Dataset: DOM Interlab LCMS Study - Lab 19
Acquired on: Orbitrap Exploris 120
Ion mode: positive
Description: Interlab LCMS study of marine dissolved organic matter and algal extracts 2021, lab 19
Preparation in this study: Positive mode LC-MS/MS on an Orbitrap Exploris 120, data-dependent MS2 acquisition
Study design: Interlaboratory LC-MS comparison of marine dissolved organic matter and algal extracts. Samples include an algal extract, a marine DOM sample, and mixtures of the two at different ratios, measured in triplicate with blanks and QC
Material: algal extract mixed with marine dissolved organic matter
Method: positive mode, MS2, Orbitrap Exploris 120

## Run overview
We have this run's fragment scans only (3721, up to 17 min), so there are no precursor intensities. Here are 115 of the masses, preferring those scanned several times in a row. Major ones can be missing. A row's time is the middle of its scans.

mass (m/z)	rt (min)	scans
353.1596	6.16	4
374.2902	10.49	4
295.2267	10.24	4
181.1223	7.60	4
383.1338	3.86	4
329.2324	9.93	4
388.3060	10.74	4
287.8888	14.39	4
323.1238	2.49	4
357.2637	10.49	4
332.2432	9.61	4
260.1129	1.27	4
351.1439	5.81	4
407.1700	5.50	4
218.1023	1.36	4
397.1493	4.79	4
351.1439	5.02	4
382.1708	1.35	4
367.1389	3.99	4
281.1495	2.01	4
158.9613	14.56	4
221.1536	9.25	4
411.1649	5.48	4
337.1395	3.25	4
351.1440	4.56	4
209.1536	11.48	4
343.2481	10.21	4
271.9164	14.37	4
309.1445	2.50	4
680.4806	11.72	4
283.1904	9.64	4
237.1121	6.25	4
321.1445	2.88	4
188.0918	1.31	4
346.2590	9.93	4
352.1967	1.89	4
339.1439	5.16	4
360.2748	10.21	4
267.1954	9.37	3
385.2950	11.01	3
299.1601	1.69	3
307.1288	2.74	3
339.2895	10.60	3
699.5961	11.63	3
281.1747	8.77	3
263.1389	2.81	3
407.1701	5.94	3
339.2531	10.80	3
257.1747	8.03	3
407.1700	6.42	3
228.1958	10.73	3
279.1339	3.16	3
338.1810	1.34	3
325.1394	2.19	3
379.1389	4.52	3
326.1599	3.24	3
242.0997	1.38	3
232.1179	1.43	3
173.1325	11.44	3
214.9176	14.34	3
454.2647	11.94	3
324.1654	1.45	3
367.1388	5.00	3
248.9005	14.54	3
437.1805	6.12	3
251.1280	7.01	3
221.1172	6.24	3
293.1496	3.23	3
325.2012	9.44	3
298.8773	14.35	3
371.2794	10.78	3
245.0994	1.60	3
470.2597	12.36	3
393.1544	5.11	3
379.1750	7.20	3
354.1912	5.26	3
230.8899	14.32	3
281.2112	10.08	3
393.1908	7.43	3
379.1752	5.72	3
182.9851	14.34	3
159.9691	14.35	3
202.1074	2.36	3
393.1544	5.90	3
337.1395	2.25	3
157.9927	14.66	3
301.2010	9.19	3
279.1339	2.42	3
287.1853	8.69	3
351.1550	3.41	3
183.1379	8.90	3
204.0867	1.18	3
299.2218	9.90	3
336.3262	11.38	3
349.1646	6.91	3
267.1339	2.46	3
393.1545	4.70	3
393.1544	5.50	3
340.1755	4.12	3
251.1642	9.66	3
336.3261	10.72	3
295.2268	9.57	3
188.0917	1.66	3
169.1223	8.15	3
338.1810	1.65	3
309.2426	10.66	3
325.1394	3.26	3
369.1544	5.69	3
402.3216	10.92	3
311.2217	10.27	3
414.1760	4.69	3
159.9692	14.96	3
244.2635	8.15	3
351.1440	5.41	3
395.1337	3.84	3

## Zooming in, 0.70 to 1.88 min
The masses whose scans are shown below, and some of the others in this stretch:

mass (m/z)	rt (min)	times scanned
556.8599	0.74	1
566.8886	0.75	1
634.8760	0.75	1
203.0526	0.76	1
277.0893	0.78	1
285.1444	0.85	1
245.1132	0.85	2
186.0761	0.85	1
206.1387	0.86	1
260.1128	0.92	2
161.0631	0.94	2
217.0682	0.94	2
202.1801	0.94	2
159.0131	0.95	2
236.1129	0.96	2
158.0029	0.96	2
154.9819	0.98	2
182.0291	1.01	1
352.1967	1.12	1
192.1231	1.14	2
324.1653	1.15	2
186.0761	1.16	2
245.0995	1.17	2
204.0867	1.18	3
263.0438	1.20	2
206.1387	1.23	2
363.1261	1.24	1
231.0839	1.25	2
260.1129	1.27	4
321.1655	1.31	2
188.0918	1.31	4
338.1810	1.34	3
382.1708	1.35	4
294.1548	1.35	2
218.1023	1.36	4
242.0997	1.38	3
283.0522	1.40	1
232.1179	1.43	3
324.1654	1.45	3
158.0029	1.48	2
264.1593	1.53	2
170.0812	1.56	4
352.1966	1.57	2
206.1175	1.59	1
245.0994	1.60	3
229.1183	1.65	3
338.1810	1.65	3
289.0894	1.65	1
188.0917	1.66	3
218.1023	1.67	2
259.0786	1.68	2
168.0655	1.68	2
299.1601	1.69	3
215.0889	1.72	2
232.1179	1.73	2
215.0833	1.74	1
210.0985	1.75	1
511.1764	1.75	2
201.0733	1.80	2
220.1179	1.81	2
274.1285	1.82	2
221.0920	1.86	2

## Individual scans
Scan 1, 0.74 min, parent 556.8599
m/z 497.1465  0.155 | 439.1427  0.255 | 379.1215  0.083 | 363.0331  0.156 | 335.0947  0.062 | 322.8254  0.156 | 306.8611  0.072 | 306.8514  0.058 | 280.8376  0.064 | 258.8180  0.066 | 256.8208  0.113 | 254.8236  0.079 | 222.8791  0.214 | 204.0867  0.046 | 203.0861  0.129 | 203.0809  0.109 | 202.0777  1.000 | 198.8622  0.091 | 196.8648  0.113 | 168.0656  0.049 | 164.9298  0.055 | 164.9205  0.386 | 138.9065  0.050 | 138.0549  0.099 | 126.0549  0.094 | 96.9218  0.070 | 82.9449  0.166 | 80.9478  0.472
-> By mass alone: 138.0549 C7H8NO2+, 126.0549 C6H8NO2+.

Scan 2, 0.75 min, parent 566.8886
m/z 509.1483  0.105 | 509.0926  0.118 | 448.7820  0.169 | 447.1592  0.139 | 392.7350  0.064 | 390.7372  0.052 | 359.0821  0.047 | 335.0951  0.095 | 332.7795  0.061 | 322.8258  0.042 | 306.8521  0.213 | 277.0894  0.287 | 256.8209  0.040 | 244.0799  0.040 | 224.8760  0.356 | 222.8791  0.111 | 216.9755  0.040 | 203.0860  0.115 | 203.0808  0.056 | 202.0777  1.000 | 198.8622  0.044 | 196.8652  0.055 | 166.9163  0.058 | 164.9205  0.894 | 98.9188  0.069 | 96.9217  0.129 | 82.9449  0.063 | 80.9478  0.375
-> Reads as salt cluster ion.

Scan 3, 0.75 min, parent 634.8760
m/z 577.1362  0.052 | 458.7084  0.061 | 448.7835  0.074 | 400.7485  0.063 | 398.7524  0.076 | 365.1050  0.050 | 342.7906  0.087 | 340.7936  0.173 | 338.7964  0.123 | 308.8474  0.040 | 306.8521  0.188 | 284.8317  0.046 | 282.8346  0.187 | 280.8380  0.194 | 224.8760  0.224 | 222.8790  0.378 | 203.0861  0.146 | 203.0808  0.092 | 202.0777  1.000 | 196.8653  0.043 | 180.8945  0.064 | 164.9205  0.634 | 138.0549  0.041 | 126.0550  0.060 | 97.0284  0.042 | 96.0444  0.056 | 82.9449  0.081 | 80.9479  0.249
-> By mass alone: 126.0550 C6H8NO2+, 96.0444 C5H6NO+.

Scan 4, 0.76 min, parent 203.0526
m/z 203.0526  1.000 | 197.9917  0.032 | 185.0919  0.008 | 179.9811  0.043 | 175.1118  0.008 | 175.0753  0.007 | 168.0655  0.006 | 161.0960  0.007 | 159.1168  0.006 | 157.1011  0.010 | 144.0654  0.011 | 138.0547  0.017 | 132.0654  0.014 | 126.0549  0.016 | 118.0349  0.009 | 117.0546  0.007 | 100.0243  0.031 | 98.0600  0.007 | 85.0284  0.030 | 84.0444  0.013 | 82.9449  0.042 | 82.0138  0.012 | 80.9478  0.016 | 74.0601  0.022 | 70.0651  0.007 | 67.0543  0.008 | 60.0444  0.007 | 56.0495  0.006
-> By mass alone: 138.0547 C7H8NO2+, 126.0549 C6H8NO2+, 98.0600 C5H8NO+, 84.0444 C4H6NO+, 60.0444 C2H6NO+.

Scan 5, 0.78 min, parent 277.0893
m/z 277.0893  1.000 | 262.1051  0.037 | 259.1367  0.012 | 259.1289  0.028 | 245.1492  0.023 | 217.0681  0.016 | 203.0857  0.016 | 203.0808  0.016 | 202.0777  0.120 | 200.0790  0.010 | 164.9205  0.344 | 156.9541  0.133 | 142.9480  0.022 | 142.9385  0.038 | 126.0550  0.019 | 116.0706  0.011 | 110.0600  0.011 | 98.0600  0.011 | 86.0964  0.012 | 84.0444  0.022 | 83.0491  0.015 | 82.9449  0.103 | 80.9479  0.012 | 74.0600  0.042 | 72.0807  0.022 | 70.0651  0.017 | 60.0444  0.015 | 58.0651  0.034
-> By mass alone: 126.0550 C6H8NO2+, 84.0444 C4H6NO+, 74.0600 C3H8NO+, 72.0807 C4H10N+, 58.0651 C3H8N+.

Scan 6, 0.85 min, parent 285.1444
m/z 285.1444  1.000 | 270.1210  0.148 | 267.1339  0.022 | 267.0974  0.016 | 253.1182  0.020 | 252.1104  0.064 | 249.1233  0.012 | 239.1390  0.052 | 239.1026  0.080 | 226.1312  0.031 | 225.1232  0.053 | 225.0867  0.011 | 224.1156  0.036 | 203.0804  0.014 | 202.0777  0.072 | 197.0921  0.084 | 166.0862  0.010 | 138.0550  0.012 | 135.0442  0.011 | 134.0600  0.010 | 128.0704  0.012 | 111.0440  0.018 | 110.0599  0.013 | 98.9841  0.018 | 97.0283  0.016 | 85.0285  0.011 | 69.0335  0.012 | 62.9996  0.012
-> Mass differences fit H2O to 267.1339, CH2O2 to 239.1390, C2H6O to 239.1026, C2H4O2 to 225.1232. Assigned product ions: 239.1026 C11H15N2O4+, 225.1232 C11H17N2O3+, 197.0921 C9H13N2O3+. [M+H]+ of C13H20N2O5, probably Palythene, CC=CNC1=C(OC)C(=NCC(=O)O)CC(O)(CO)C1.
Possible structures for C13H20N2O5 [M+H]+ (probability): 0.72 Palythene, CC=CNC1=C(OC)C(=NCC(=O)O)CC(O)(CO)C1 | 0.28 none of these

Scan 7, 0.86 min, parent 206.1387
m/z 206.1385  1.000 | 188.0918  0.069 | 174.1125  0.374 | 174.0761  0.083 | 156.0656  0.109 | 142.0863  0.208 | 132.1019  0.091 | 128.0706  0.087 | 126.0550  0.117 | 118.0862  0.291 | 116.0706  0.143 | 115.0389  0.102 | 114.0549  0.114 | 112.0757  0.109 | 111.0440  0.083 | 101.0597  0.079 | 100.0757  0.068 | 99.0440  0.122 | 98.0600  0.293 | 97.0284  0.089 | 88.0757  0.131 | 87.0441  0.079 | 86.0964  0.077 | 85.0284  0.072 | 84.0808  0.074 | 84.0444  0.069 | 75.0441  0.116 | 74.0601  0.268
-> Mass differences fit CH4O to 174.1125. Assigned ions: 174.1125 C8H16NO3+, 118.0862 C5H12NO2+, 98.0600 C5H8NO+, 74.0601 C3H8NO+. C9H20NO4+; most likely C9H19NO4 as [M+H]+. No structure assigned.

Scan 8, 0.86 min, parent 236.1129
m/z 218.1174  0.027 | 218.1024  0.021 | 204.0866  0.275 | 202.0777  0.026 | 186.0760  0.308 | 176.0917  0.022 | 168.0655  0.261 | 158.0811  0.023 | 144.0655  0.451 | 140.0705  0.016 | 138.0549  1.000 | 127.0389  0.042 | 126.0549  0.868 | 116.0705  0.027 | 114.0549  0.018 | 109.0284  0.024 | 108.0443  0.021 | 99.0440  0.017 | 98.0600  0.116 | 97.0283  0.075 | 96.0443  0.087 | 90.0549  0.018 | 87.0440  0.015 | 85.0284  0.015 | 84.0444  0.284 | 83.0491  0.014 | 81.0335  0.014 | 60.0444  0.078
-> Mass differences fit CH4O to 204.0866. Peaks explained: 204.0866 C8H14NO5+, 186.0760 C8H12NO4+, 144.0655 C6H10NO3+, 138.0549 C7H8NO2+, 126.0549 C6H8NO2+, 84.0444 C4H6NO+. [M+H]+ of C9H17NO6; probably Methyl 2-acetamido-2-deoxy-glucopyranoside, COC1OC(CO)C(O)C(O)C1NC(C)=O or a near isomer.

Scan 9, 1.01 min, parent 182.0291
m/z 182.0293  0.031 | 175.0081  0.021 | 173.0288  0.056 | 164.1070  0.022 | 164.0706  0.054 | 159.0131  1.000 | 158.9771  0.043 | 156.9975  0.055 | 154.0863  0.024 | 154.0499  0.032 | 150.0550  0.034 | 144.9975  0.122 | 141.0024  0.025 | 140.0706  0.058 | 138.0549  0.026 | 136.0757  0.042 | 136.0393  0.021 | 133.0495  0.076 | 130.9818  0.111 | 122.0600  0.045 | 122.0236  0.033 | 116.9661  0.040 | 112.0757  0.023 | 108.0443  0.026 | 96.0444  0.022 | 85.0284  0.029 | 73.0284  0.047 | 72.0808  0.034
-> No annotation.

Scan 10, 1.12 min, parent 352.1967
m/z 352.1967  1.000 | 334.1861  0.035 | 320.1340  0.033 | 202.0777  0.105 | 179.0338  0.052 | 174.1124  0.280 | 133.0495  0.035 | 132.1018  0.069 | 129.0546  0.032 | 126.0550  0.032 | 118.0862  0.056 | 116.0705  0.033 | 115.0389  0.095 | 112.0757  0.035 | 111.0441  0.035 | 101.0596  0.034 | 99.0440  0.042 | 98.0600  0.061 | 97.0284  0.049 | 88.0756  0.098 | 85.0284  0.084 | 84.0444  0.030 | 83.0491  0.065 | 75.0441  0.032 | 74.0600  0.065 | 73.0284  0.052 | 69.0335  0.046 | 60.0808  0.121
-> Mass differences fit H2O to 334.1861. C15H30NO8+; most likely C15H29NO8 as [M+H]+. No structure assigned. This scan alone may not settle the call.

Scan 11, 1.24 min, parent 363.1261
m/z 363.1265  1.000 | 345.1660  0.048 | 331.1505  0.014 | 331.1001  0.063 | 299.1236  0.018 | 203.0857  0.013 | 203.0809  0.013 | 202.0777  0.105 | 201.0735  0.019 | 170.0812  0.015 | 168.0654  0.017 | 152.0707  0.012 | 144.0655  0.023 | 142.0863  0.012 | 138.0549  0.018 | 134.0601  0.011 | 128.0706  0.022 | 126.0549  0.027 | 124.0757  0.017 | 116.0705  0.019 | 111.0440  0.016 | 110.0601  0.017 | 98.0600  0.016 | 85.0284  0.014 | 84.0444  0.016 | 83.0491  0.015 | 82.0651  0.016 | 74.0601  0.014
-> Mass differences fit CH4O to 331.1001, C6H10O5 to 201.0735. By mass alone: 144.0655 C6H10NO3+, 138.0549 C7H8NO2+, 128.0706 C6H10NO2+, 126.0549 C6H8NO2+, 116.0705 C5H10NO2+.

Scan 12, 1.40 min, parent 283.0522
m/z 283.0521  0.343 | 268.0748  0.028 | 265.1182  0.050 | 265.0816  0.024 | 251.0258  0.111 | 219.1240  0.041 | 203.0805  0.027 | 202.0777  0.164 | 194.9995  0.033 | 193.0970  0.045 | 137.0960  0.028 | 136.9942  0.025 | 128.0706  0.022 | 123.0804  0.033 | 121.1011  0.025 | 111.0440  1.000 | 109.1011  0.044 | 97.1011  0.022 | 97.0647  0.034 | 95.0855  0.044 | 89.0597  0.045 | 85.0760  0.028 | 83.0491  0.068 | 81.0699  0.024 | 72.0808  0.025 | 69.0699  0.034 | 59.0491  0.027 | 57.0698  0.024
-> Mass differences fit CH4O to 251.0258. Tentative formulas, best first: C17H12ClO2+, score 0.54. If C17H12ClO2+: peaks explained: 251.0258 C16H8ClO+, 111.0440 C6H7O2+, 83.0491 C5H7O+.

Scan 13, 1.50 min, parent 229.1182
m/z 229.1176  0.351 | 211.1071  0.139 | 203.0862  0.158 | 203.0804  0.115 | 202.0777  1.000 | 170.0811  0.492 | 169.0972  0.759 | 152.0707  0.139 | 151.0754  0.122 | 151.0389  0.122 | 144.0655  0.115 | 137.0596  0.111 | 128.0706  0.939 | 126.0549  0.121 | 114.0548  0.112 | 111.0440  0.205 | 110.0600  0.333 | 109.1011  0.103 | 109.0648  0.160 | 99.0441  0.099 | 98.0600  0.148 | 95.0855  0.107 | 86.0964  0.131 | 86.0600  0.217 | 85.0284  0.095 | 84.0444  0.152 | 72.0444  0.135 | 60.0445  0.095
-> Mass differences fit H2O to 211.1071, C2H4O2 to 169.0972. Assigned product ions: 169.0972 C8H13N2O2+, 128.0706 C6H10NO2+. The ion is C10H17N2O4+.
Possible structures for C10H16N2O4 [M+H]+ (probability): 0.16 CC(=O)NC1COC2C(NC(C)=O)COC12 | 0.84 none of these

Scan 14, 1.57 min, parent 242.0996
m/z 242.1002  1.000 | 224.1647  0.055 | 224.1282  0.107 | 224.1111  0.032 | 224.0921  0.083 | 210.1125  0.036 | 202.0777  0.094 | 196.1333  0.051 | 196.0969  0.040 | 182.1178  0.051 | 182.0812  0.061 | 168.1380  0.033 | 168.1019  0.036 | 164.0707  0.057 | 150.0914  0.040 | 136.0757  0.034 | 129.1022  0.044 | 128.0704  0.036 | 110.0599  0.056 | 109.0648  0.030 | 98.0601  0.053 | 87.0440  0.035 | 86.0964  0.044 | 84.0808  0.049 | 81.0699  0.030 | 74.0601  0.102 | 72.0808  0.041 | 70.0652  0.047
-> By mass alone: 98.0601 C5H8NO+, 86.0964 C5H12N+, 84.0808 C5H10N+, 74.0601 C3H8NO+, 70.0652 C4H8N+.

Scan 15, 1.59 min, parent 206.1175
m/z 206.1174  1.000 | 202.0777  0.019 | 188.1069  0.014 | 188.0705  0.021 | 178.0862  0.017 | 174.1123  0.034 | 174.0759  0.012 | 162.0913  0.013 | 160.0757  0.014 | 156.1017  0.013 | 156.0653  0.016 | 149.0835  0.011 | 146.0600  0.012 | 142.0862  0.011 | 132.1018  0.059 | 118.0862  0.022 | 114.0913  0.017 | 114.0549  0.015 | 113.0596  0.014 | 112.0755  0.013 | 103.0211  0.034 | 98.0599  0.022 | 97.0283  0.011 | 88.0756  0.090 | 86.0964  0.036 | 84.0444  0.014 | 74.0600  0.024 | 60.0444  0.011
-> Mass differences fit H2O to 188.1069, C2H4 to 178.0862, C2H6O to 160.0757. Assigned product ions: 118.0862 C5H12NO2+, 114.0913 C6H12NO+, 98.0599 C5H8NO+, 88.0756 C4H10NO+, 86.0964 C5H12N+, 74.0600 C3H8NO+. Best ion formula, uncertain: C12H16NO2+.

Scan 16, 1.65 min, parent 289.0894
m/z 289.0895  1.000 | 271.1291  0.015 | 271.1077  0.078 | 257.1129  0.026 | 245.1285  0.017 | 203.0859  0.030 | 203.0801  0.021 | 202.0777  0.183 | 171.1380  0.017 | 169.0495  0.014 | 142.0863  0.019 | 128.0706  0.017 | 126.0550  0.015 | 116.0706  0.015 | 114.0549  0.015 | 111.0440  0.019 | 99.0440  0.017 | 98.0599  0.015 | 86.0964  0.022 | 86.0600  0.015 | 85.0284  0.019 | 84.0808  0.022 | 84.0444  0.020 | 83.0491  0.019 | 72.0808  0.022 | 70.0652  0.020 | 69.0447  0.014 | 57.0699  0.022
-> By mass alone: 86.0964 C5H12N+, 84.0808 C5H10N+, 84.0444 C4H6NO+, 72.0808 C4H10N+, 57.0699 C4H9+.

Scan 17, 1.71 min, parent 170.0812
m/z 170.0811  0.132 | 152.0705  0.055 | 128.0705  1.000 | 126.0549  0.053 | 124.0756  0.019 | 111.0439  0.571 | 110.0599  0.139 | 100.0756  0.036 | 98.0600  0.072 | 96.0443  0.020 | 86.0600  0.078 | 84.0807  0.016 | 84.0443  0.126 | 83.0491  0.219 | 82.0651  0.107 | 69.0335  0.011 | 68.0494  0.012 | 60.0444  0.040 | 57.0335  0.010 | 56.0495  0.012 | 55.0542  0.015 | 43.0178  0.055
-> Fragment formulas: 128.0705 C6H10NO2+, 111.0439 C6H7O2+, 110.0599 C6H8NO+, 83.0491 C5H7O+. The ion is C8H12NO3+. May be an in-source fragment.

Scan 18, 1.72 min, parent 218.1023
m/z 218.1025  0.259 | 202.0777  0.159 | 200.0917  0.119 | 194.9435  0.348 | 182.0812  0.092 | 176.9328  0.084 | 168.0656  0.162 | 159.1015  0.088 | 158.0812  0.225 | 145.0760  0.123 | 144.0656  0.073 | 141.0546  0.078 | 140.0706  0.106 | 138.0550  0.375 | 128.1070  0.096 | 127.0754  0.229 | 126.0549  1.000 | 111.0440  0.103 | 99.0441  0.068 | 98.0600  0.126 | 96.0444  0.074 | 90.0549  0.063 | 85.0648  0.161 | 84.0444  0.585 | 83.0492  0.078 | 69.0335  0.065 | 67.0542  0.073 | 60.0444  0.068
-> Fragments: 168.0656 C8H10NO3+, 158.0812 C7H12NO3+, 138.0550 C7H8NO2+, 127.0754 C7H11O2+, 126.0549 C6H8NO2+, 84.0444 C4H6NO+. The ion is C9H16NO5+.
Possible structures (probability): 0.08 COCC1OC(O)C(NC(C)=O)C(O)C1O as [M+H-H2O]+ | 0.04 COC1C(O)C(CO)OC(O)C1NC(C)=O as [M+H-H2O]+ | 0.04 COC1C(CO)OC(O)C(NC(C)=O)C1O as [M+H-H2O]+ | 0.04 COC1C2COC(O2)C(NC(C)=O)C1O as [M+H]+ | 0.80 none of these

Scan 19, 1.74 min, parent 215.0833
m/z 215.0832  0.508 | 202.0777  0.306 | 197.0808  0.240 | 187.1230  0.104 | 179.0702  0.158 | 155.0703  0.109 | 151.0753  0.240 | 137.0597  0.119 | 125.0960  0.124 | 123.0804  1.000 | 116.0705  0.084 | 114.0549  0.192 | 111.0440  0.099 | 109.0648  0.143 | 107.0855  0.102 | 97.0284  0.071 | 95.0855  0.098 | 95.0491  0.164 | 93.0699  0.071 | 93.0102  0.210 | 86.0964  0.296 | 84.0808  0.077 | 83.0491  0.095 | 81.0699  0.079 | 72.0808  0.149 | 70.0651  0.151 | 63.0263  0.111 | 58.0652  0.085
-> By mass alone: 151.0753 C9H11O2+, 114.0549 C5H8NO2+, 95.0491 C6H7O+, 86.0964 C5H12N+, 70.0651 C4H8N+.

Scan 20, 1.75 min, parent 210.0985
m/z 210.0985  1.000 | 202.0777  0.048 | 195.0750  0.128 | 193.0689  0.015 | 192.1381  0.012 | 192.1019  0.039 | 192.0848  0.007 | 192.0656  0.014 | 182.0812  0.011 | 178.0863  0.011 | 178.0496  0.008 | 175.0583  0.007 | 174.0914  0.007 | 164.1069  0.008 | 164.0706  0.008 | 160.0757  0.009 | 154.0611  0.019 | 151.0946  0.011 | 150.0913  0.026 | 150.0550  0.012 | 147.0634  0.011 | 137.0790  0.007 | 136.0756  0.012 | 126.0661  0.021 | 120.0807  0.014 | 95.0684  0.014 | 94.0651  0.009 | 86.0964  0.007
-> Assigned product ions: 154.0611 C6H8N3O2+, 126.0661 C5H8N3O+, 94.0651 C6H8N+, 86.0964 C5H12N+. C8H12N5O2+; most likely C8H11N5O2 as [M+H]+. No structure assigned.

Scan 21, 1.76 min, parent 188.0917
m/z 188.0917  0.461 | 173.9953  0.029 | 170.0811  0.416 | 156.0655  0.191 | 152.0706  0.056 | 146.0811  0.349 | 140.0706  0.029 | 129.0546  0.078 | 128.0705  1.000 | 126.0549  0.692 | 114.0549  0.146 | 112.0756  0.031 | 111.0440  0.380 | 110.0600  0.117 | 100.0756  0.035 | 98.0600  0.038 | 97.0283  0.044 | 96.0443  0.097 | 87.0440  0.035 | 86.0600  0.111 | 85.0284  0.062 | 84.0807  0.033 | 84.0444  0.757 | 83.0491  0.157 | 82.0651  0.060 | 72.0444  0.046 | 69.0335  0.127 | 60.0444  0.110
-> Assigned product ions: 170.0811 C8H12NO3+, 146.0811 C6H12NO3+, 128.0705 C6H10NO2+, 126.0549 C6H8NO2+, 111.0440 C6H7O2+, 84.0444 C4H6NO+. The ion is C8H14NO4+. May be an in-source fragment.

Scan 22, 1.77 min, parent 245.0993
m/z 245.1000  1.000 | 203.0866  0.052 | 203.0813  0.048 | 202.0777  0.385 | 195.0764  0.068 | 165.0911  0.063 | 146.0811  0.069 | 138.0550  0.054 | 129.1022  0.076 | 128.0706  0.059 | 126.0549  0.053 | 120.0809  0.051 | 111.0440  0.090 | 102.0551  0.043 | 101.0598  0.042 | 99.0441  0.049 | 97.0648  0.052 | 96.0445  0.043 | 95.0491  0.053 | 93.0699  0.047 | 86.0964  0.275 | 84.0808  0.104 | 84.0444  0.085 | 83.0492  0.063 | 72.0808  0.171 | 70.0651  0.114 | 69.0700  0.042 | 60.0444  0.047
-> By mass alone: 86.0964 C5H12N+, 84.0808 C5H10N+, 84.0444 C4H6NO+, 72.0808 C4H10N+, 70.0651 C4H8N+.

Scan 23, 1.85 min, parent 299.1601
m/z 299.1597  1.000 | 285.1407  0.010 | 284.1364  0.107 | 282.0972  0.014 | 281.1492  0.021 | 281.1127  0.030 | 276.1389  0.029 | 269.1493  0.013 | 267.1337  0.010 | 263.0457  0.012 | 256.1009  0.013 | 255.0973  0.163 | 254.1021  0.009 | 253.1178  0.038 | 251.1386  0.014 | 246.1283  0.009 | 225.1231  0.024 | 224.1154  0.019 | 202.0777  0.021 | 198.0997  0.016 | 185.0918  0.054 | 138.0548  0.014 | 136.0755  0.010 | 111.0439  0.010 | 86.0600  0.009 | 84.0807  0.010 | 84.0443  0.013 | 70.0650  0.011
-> Assigned product ions: 255.0973 C11H15N2O5+, 253.1178 C12H17N2O4+, 225.1231 C11H17N2O3+, 185.0918 C8H13N2O3+. The ion is C14H23N2O5+.

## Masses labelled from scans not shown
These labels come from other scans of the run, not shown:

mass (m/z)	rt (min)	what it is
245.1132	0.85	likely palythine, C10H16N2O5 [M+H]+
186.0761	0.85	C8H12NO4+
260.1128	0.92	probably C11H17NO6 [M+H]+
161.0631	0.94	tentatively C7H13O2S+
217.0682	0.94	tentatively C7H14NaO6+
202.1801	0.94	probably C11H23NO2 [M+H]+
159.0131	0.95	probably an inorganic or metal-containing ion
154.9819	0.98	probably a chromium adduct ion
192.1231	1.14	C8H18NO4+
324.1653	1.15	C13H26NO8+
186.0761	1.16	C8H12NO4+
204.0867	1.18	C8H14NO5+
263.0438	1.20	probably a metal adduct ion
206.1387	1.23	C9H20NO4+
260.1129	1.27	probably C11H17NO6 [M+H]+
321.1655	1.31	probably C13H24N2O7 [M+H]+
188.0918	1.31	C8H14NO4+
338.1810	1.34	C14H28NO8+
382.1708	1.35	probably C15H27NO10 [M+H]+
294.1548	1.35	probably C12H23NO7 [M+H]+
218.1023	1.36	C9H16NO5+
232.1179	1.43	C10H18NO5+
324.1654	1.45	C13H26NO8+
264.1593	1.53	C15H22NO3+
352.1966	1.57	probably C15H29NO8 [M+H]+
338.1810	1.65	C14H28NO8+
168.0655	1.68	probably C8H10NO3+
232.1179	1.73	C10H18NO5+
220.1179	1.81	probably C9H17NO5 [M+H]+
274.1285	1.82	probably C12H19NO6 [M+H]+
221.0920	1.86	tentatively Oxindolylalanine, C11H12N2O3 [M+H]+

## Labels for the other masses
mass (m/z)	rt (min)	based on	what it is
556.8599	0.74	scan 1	not assigned
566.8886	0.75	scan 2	probably a salt cluster ion
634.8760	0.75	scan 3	not assigned
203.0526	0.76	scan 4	not assigned
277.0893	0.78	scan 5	not assigned
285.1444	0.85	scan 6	likely Palythene, C13H20N2O5 [M+H]+
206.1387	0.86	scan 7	probably C9H19NO4 [M+H]+
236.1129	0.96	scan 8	likely Methyl 2-acetamido-2-deoxy-glucopyranoside or an isomer, C9H17NO6 [M+H]+
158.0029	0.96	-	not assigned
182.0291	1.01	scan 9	not assigned
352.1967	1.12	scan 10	probably C15H29NO8 [M+H]+
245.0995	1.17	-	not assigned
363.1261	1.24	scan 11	not assigned
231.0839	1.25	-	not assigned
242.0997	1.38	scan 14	not assigned
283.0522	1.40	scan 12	not assigned
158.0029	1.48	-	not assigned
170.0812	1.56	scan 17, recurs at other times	C8H12NO3+ (perhaps background, or a peak's tail)
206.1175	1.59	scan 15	tentatively C12H16NO2+
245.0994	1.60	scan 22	not assigned
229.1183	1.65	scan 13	C10H17N2O4+
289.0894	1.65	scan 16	not assigned
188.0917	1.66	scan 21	C8H14NO4+
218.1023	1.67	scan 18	C9H16NO5+
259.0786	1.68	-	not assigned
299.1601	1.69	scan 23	C14H23N2O5+
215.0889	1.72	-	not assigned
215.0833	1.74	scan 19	not assigned
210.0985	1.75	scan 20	probably C8H11N5O2 [M+H]+
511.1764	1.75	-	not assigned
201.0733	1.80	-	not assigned